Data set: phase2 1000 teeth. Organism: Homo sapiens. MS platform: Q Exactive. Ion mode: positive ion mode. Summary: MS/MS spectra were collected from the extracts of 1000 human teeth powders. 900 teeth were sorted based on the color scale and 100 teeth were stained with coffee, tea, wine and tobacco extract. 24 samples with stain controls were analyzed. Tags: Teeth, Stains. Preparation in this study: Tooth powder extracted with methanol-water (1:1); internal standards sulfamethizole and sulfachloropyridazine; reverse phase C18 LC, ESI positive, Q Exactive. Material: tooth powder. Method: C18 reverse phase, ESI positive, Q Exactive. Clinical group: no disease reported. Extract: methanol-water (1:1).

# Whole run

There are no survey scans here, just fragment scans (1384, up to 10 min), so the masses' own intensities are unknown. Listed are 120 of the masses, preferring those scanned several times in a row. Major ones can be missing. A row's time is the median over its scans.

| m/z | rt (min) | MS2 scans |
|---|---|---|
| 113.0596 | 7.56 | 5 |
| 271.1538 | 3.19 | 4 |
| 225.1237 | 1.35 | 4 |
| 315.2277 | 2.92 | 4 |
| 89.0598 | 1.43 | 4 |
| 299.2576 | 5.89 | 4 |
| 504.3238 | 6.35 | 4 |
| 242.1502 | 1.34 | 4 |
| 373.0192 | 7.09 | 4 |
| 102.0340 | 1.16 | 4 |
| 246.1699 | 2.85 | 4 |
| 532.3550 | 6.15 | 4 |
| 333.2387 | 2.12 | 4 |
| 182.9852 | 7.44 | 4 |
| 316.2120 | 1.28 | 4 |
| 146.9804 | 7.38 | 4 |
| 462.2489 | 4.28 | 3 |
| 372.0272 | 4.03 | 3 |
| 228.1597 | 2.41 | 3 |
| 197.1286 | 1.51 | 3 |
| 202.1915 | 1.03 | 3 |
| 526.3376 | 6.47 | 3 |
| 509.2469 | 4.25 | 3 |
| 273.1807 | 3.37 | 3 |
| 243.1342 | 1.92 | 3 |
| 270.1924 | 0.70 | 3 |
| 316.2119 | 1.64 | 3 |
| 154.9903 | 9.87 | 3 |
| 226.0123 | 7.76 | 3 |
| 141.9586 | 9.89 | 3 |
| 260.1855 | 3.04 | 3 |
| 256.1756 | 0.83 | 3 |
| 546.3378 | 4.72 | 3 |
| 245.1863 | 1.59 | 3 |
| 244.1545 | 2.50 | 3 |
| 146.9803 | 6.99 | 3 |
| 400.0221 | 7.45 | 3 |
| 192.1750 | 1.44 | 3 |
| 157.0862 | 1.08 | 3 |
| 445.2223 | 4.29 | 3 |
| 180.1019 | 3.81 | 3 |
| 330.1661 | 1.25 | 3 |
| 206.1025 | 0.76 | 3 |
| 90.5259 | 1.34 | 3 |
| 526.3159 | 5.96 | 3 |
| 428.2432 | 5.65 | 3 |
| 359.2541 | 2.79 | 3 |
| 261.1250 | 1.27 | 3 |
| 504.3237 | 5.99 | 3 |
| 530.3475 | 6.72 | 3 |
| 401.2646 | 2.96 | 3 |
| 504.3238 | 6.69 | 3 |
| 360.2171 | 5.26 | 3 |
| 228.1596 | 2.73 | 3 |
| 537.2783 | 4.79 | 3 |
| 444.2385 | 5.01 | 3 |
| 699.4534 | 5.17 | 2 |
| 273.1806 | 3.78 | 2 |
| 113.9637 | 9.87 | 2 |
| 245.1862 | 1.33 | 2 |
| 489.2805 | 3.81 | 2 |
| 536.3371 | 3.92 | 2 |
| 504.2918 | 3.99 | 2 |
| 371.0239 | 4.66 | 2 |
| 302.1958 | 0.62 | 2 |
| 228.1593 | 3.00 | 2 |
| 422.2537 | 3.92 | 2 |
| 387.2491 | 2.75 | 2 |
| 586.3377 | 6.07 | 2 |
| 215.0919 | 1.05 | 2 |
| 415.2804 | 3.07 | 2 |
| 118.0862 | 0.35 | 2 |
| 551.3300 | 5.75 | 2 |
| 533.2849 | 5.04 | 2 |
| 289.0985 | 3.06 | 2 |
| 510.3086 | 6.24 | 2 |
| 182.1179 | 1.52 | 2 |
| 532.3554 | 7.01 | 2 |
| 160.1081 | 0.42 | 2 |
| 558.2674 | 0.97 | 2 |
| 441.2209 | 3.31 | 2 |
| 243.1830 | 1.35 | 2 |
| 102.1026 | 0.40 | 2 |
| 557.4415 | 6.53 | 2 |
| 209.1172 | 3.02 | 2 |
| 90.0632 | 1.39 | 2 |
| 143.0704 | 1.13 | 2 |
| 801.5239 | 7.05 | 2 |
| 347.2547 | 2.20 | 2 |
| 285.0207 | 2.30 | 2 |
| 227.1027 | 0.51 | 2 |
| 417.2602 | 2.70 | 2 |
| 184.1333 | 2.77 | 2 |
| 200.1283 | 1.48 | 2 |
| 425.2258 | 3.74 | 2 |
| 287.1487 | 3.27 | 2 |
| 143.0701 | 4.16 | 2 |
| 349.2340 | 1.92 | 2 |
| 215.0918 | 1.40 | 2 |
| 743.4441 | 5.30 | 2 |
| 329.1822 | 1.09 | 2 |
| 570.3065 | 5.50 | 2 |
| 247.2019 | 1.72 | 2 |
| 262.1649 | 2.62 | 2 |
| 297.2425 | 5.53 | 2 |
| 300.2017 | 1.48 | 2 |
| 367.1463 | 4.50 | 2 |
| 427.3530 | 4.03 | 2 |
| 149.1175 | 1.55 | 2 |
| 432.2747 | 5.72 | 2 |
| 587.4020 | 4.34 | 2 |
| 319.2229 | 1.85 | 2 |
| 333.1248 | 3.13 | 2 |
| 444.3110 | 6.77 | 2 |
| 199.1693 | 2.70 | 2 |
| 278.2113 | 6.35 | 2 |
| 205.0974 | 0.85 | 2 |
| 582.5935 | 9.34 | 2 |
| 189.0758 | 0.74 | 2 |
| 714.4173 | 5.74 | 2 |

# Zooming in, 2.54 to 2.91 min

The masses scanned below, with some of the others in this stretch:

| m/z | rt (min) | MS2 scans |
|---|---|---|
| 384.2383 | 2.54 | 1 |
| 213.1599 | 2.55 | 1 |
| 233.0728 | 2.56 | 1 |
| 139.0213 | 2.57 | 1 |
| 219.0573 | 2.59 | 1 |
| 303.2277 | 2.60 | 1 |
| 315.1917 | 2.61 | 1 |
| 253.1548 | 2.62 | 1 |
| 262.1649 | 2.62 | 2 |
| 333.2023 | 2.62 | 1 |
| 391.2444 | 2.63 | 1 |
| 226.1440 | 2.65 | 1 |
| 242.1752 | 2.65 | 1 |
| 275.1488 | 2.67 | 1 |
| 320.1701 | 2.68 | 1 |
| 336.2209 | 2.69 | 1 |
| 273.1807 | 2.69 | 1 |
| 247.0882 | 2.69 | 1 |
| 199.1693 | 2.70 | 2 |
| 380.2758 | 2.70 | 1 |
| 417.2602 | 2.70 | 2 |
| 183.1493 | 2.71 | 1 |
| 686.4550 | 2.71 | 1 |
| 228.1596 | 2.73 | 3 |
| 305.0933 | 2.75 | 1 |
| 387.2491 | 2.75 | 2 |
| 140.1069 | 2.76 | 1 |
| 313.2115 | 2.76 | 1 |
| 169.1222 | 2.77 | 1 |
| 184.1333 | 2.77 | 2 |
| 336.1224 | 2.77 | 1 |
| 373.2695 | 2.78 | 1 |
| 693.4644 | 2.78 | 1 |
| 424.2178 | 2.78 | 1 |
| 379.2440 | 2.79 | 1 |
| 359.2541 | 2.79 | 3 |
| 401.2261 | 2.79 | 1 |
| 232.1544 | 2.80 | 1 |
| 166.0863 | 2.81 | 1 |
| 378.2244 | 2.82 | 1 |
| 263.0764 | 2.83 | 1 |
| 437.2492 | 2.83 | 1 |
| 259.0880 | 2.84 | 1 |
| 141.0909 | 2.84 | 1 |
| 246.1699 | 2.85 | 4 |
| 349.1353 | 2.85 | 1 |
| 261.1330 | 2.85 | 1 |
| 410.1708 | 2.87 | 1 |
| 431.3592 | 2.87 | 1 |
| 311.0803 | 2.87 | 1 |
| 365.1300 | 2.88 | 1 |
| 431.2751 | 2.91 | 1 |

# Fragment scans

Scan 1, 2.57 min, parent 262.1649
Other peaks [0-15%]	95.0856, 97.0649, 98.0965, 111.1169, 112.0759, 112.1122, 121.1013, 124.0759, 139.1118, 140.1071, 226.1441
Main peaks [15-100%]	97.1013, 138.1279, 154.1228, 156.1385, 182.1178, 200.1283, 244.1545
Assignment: Fragment formulas: 200.1283 C10H18NO3+, 156.1385 C9H18NO+, 138.1279 C9H16N+. Ion formula C12H24NO5+; adduct and structure open. (p = 1.00)

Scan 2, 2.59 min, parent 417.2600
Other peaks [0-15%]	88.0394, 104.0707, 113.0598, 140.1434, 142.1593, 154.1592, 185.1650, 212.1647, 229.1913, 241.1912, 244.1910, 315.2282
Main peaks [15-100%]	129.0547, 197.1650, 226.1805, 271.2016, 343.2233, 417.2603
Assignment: Losses from the precursor: C6H10O4 to 271.2016. Low-mass fragments fit 154.1592 C10H20N+, 142.1593 C9H20N+, 113.0598 C6H9O2+, 104.0707 C4H10NO2+, 88.0394 C3H6NO2+. Ranked ion formulas (unconfirmed): C20H37N2O7+, score 0.41. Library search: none.

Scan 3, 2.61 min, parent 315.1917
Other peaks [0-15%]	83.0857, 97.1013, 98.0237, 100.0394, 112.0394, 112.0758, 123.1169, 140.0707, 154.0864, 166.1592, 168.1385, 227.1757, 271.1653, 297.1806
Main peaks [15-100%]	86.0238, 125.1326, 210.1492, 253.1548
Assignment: Peaks explained: 253.1548 C13H21N2O3+, 125.1326 C9H17+, 86.0238 C3H4NO2+. Ion C15H27N2O5+, likely [M+H]+ of C15H26N2O5; structure open. (p = 0.98)

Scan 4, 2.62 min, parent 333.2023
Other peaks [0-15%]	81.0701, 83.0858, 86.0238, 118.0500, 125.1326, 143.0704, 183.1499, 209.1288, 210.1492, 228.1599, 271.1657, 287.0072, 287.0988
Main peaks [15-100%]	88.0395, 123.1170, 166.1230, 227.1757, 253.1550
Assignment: Ion C15H29N2O6+, likely [M+H]+ of C15H28N2O6; structure open. (p = 0.96)

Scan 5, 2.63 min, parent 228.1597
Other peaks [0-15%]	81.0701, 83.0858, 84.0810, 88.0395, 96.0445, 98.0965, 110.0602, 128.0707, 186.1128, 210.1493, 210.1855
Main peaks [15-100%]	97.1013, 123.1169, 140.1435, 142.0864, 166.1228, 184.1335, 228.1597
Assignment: Ion formula C12H22NO3+; adduct and structure open. (p = 0.99)

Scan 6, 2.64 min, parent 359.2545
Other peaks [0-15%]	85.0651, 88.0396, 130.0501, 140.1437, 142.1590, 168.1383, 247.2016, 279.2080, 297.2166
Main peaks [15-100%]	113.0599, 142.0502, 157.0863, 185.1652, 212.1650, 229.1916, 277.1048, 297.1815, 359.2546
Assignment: Ion formula probably C18H35N2O5+. (p = 0.73)

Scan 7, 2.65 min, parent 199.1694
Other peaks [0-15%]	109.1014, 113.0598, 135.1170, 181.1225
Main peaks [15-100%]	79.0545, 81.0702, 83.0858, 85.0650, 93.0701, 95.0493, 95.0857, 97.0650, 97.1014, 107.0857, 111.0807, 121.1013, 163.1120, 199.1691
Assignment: Fragments: 95.0493 C6H7O+, 81.0702 C6H9+. Ion C12H23O2+, likely [M+H]+ of C12H22O2; structure open. (p = 0.74)

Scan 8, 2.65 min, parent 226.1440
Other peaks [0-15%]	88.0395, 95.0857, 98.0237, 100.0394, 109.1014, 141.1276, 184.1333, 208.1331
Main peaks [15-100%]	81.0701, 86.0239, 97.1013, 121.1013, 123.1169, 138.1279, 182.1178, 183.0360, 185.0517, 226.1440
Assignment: Assigned ions: 182.1178 C10H16NO2+, 138.1279 C9H16N+, 123.1169 C9H15+, 121.1013 C9H13+, 97.1013 C7H13+, 81.0701 C6H9+. Ion formula C12H20NO3+; adduct and structure open. (p = 0.99)

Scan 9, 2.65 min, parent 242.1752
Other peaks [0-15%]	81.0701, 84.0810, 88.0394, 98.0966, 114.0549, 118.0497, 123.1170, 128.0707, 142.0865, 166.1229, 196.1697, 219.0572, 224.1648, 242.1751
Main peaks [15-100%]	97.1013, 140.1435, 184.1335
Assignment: Assigned ions: 184.1335 C10H18NO2+, 142.0865 C7H12NO2+, 140.1435 C9H18N+, 97.1013 C7H13+. Ion C13H24NO3+, likely [M+H]+ of C13H23NO3; structure open. (p = 0.89)

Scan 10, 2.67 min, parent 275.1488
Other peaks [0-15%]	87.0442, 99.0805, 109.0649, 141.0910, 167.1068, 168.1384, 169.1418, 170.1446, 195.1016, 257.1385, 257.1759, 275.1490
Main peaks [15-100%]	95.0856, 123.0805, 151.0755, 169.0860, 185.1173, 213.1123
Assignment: Assigned ions: 123.0805 C8H11O+, 95.0856 C7H11+. Ion C13H23O6+, likely [M+H]+ of C13H22O6; structure open. (p = 0.96)

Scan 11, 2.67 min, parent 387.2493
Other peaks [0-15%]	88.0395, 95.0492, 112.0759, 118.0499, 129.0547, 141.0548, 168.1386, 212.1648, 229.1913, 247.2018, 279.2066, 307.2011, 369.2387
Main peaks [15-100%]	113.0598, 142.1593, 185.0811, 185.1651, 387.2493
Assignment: Ion C19H35N2O6+, likely [M+H]+ of C19H34N2O6; structure open. (p = 0.97)

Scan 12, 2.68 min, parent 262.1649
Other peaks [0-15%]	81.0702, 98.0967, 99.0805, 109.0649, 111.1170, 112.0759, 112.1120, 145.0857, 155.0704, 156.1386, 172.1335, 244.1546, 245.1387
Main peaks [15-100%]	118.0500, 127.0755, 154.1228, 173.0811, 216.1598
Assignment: Ion formula C12H24NO5+; adduct and structure open. (p = 0.96)

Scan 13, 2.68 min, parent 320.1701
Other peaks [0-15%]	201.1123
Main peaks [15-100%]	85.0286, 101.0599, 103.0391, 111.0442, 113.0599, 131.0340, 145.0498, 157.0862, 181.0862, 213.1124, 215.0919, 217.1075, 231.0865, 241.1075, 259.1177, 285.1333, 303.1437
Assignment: Fragments: 303.1437 C14H23O7+, 157.0862 C8H13O3+, 111.0442 C6H7O2+, 101.0599 C5H9O2+. Ion formula C14H26NO7+; adduct and structure open. (p = 0.97)

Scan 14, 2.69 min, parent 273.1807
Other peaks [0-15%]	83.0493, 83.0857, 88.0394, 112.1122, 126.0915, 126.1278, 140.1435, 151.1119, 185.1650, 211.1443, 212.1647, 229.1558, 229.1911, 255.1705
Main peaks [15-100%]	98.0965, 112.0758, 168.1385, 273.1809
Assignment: Ion formula C13H25N2O4+; adduct and structure open. (p = 1.00)

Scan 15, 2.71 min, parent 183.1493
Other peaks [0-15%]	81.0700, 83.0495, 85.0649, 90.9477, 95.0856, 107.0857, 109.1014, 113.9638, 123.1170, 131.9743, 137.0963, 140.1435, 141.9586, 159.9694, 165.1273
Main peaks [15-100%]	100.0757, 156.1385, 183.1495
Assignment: Ion C10H19N2O+, likely [M+H]+ of C10H18N2O; structure open. (p = 0.92)

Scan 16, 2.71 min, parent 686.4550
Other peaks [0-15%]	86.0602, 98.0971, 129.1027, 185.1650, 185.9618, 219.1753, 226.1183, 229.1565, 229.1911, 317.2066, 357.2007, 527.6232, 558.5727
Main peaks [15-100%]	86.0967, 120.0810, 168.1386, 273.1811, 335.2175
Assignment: Ion C30H64N5O12+, likely [2M+NH4]+ of C15H30N2O6; structure open. Another ion of the same compound would help confirm this. (p = 0.82)

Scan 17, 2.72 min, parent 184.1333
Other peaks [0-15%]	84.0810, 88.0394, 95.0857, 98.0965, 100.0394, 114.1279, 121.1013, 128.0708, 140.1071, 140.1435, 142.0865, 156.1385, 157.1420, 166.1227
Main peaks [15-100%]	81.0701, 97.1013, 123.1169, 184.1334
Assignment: Ion formula C10H18NO2+; adduct and structure open. (p = 1.00)

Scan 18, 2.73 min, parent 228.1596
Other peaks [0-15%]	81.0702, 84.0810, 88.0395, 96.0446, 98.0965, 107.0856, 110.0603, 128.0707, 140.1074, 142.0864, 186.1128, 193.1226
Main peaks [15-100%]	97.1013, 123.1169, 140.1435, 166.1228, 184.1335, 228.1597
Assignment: Fragment formulas: 184.1335 C10H18NO2+, 140.1435 C9H18N+, 97.1013 C7H13+. Ion formula C12H22NO3+; adduct and structure open. (p = 0.99)

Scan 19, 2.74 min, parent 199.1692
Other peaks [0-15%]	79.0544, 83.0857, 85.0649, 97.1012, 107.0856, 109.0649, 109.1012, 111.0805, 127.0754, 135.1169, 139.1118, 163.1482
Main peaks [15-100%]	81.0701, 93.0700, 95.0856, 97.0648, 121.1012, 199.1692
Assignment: Ion formula C12H23O2+; adduct and structure open. (p = 1.00)

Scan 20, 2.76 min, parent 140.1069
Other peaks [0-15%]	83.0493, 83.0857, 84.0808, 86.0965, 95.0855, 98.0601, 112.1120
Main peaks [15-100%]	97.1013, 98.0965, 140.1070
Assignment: Ion formula C8H14NO+; adduct and structure open. (p = 1.00)

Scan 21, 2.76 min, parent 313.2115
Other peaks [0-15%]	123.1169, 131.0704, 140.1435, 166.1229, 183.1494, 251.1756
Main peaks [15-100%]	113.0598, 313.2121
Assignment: Peaks explained: 251.1756 C14H23N2O2+, 183.1494 C10H19N2O+, 113.0598 C6H9O2+. Ion formula probably C16H29N2O4+. (p = 0.82)

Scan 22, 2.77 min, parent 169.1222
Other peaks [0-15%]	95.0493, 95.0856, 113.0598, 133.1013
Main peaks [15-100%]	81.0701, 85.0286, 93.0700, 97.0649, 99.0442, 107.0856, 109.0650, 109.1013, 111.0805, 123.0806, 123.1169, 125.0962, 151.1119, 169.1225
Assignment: Ion formula C10H17O2+; adduct and structure open. (p = 1.00)

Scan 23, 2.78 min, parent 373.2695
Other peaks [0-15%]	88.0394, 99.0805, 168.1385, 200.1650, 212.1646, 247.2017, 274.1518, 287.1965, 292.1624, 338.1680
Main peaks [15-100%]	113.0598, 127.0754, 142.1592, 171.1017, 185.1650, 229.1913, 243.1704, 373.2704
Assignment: Ion formula probably C19H37N2O5+. (p = 0.63)

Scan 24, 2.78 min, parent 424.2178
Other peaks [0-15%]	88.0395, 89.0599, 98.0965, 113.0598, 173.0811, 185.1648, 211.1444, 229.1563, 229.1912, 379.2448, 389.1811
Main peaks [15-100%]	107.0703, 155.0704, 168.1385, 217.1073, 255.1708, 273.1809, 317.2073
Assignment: Losses from the precursor: H2O + NH3 to 389.1811. Ion formula C18H34NO10+; adduct and structure open. This scan alone may not settle the call.

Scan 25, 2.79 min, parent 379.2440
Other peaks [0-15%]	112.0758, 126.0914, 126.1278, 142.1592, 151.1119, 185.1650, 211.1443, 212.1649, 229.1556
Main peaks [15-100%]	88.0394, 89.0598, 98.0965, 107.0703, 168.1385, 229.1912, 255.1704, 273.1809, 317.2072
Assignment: Assigned product ions: 273.1809 C13H25N2O4+, 168.1385 C10H18NO+, 107.0703 C4H11O3+. Ion C17H35N2O7+, likely [M+H]+ of C17H34N2O7; structure open. (p = 0.95)

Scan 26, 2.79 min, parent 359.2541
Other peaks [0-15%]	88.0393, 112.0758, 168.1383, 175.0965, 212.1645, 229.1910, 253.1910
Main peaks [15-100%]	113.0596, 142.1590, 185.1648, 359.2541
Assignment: Peaks explained: 185.1648 C10H21N2O+, 142.1590 C9H20N+, 113.0596 C6H9O2+. Ion C18H35N2O5+, likely [M+H]+ of C18H34N2O5; structure open. (p = 0.91)

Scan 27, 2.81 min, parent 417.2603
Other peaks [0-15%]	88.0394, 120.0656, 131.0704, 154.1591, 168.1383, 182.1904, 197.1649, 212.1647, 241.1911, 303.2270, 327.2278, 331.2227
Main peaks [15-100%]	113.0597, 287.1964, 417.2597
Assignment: Ion formula probably C20H37N2O7+. Another ion of the same compound would help confirm this. (p = 0.60)

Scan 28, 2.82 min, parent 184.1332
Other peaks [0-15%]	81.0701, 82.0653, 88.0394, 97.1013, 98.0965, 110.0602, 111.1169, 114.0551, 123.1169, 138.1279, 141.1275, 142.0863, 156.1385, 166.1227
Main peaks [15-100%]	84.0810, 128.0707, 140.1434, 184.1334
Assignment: Ion formula C10H18NO2+; adduct and structure open. (p = 1.00)

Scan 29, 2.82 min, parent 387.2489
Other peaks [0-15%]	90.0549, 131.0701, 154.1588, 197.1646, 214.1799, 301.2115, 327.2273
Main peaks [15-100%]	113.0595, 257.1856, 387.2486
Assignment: Ion C19H35N2O6+, likely [M+H]+ of C19H34N2O6; structure open. (p = 0.97) Class: Carboxylic acids and derivatives.

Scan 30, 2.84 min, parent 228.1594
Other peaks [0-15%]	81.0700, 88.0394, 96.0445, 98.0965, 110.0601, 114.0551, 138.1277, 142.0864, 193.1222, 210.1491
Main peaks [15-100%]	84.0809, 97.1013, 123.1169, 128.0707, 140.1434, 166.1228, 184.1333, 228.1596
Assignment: Fragments: 184.1333 C10H18NO2+, 166.1228 C10H16NO+, 140.1434 C9H18N+. Ion formula C12H22NO3+; adduct and structure open. (p = 0.99)

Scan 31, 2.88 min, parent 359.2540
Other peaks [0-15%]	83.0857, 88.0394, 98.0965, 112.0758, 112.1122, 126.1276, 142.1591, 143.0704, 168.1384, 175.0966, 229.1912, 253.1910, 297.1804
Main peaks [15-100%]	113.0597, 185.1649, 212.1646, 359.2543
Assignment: Fragment formulas: 185.1649 C10H21N2O+, 113.0597 C6H9O2+. Ion C18H35N2O5+, likely [M+H]+ of C18H34N2O5; structure open. (p = 0.91)

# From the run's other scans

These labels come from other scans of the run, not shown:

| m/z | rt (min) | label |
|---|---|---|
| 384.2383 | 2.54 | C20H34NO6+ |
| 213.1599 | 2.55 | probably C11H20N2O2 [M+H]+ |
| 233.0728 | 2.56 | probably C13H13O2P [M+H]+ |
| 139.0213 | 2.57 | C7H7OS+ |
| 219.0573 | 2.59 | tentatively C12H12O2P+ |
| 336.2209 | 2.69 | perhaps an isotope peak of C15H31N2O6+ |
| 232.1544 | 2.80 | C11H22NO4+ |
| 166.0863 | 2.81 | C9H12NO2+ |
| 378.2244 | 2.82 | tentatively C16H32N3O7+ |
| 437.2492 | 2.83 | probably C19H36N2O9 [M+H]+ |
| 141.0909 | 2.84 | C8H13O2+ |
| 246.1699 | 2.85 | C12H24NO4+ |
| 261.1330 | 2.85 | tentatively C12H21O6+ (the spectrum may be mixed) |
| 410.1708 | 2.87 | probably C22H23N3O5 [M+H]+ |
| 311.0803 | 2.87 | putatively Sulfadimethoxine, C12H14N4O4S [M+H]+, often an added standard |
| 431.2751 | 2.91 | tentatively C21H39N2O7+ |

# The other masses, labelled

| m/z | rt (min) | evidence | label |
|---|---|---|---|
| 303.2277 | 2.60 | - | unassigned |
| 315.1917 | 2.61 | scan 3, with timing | probably [M+H-H2O]+ of the molecule that gives 333.2023 (C15H28N2O6) |
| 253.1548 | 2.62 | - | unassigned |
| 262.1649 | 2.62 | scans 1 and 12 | C12H24NO5+ |
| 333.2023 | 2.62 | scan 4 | probably C15H28N2O6 [M+H]+ |
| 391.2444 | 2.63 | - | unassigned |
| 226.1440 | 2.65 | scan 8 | C12H20NO3+ |
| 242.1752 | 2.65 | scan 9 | probably C13H23NO3 [M+H]+ |
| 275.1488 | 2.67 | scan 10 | probably C13H22O6 [M+H]+ |
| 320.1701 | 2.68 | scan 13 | C14H26NO7+ |
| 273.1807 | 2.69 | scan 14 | C13H25N2O4+ |
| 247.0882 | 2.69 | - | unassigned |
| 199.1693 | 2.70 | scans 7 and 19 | probably C12H22O2 [M+H]+ |
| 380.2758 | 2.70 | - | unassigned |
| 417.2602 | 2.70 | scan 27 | tentatively C20H37N2O7+ |
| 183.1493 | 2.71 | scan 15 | probably C10H18N2O [M+H]+ |
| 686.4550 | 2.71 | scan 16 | probably C15H30N2O6 [2M+NH4]+ |
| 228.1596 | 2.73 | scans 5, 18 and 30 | C12H22NO3+ |
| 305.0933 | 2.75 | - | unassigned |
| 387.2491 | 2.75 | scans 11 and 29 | probably C19H34N2O6 [M+H]+ |
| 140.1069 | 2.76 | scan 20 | C8H14NO+ |
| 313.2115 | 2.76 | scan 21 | tentatively C16H29N2O4+ |
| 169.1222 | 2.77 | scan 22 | C10H17O2+ |
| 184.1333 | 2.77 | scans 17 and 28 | C10H18NO2+ |
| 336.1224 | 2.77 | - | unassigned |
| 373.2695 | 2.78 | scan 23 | tentatively C19H37N2O5+ |
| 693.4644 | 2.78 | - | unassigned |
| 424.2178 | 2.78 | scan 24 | probably C18H34NO10+ |
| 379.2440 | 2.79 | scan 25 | probably C17H34N2O7 [M+H]+ |
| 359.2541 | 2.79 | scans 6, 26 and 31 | probably C18H34N2O5 [M+H]+ |
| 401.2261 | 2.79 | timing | probably [M+Na]+ of the molecule that gives 379.2440 (C17H34N2O7) |
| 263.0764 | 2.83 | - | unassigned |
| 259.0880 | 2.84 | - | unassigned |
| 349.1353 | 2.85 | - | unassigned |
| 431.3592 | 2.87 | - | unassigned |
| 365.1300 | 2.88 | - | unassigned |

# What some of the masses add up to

- At 2.62 min, 2 masses probably come from one molecule, C15H28N2O6: 333.2023 [M+H]+ and 315.1917 [M+H-H2O]+.
- At 2.79 min, 2 masses probably come from one molecule, C17H34N2O7: 379.2440 [M+H]+ and 401.2261 [M+Na]+.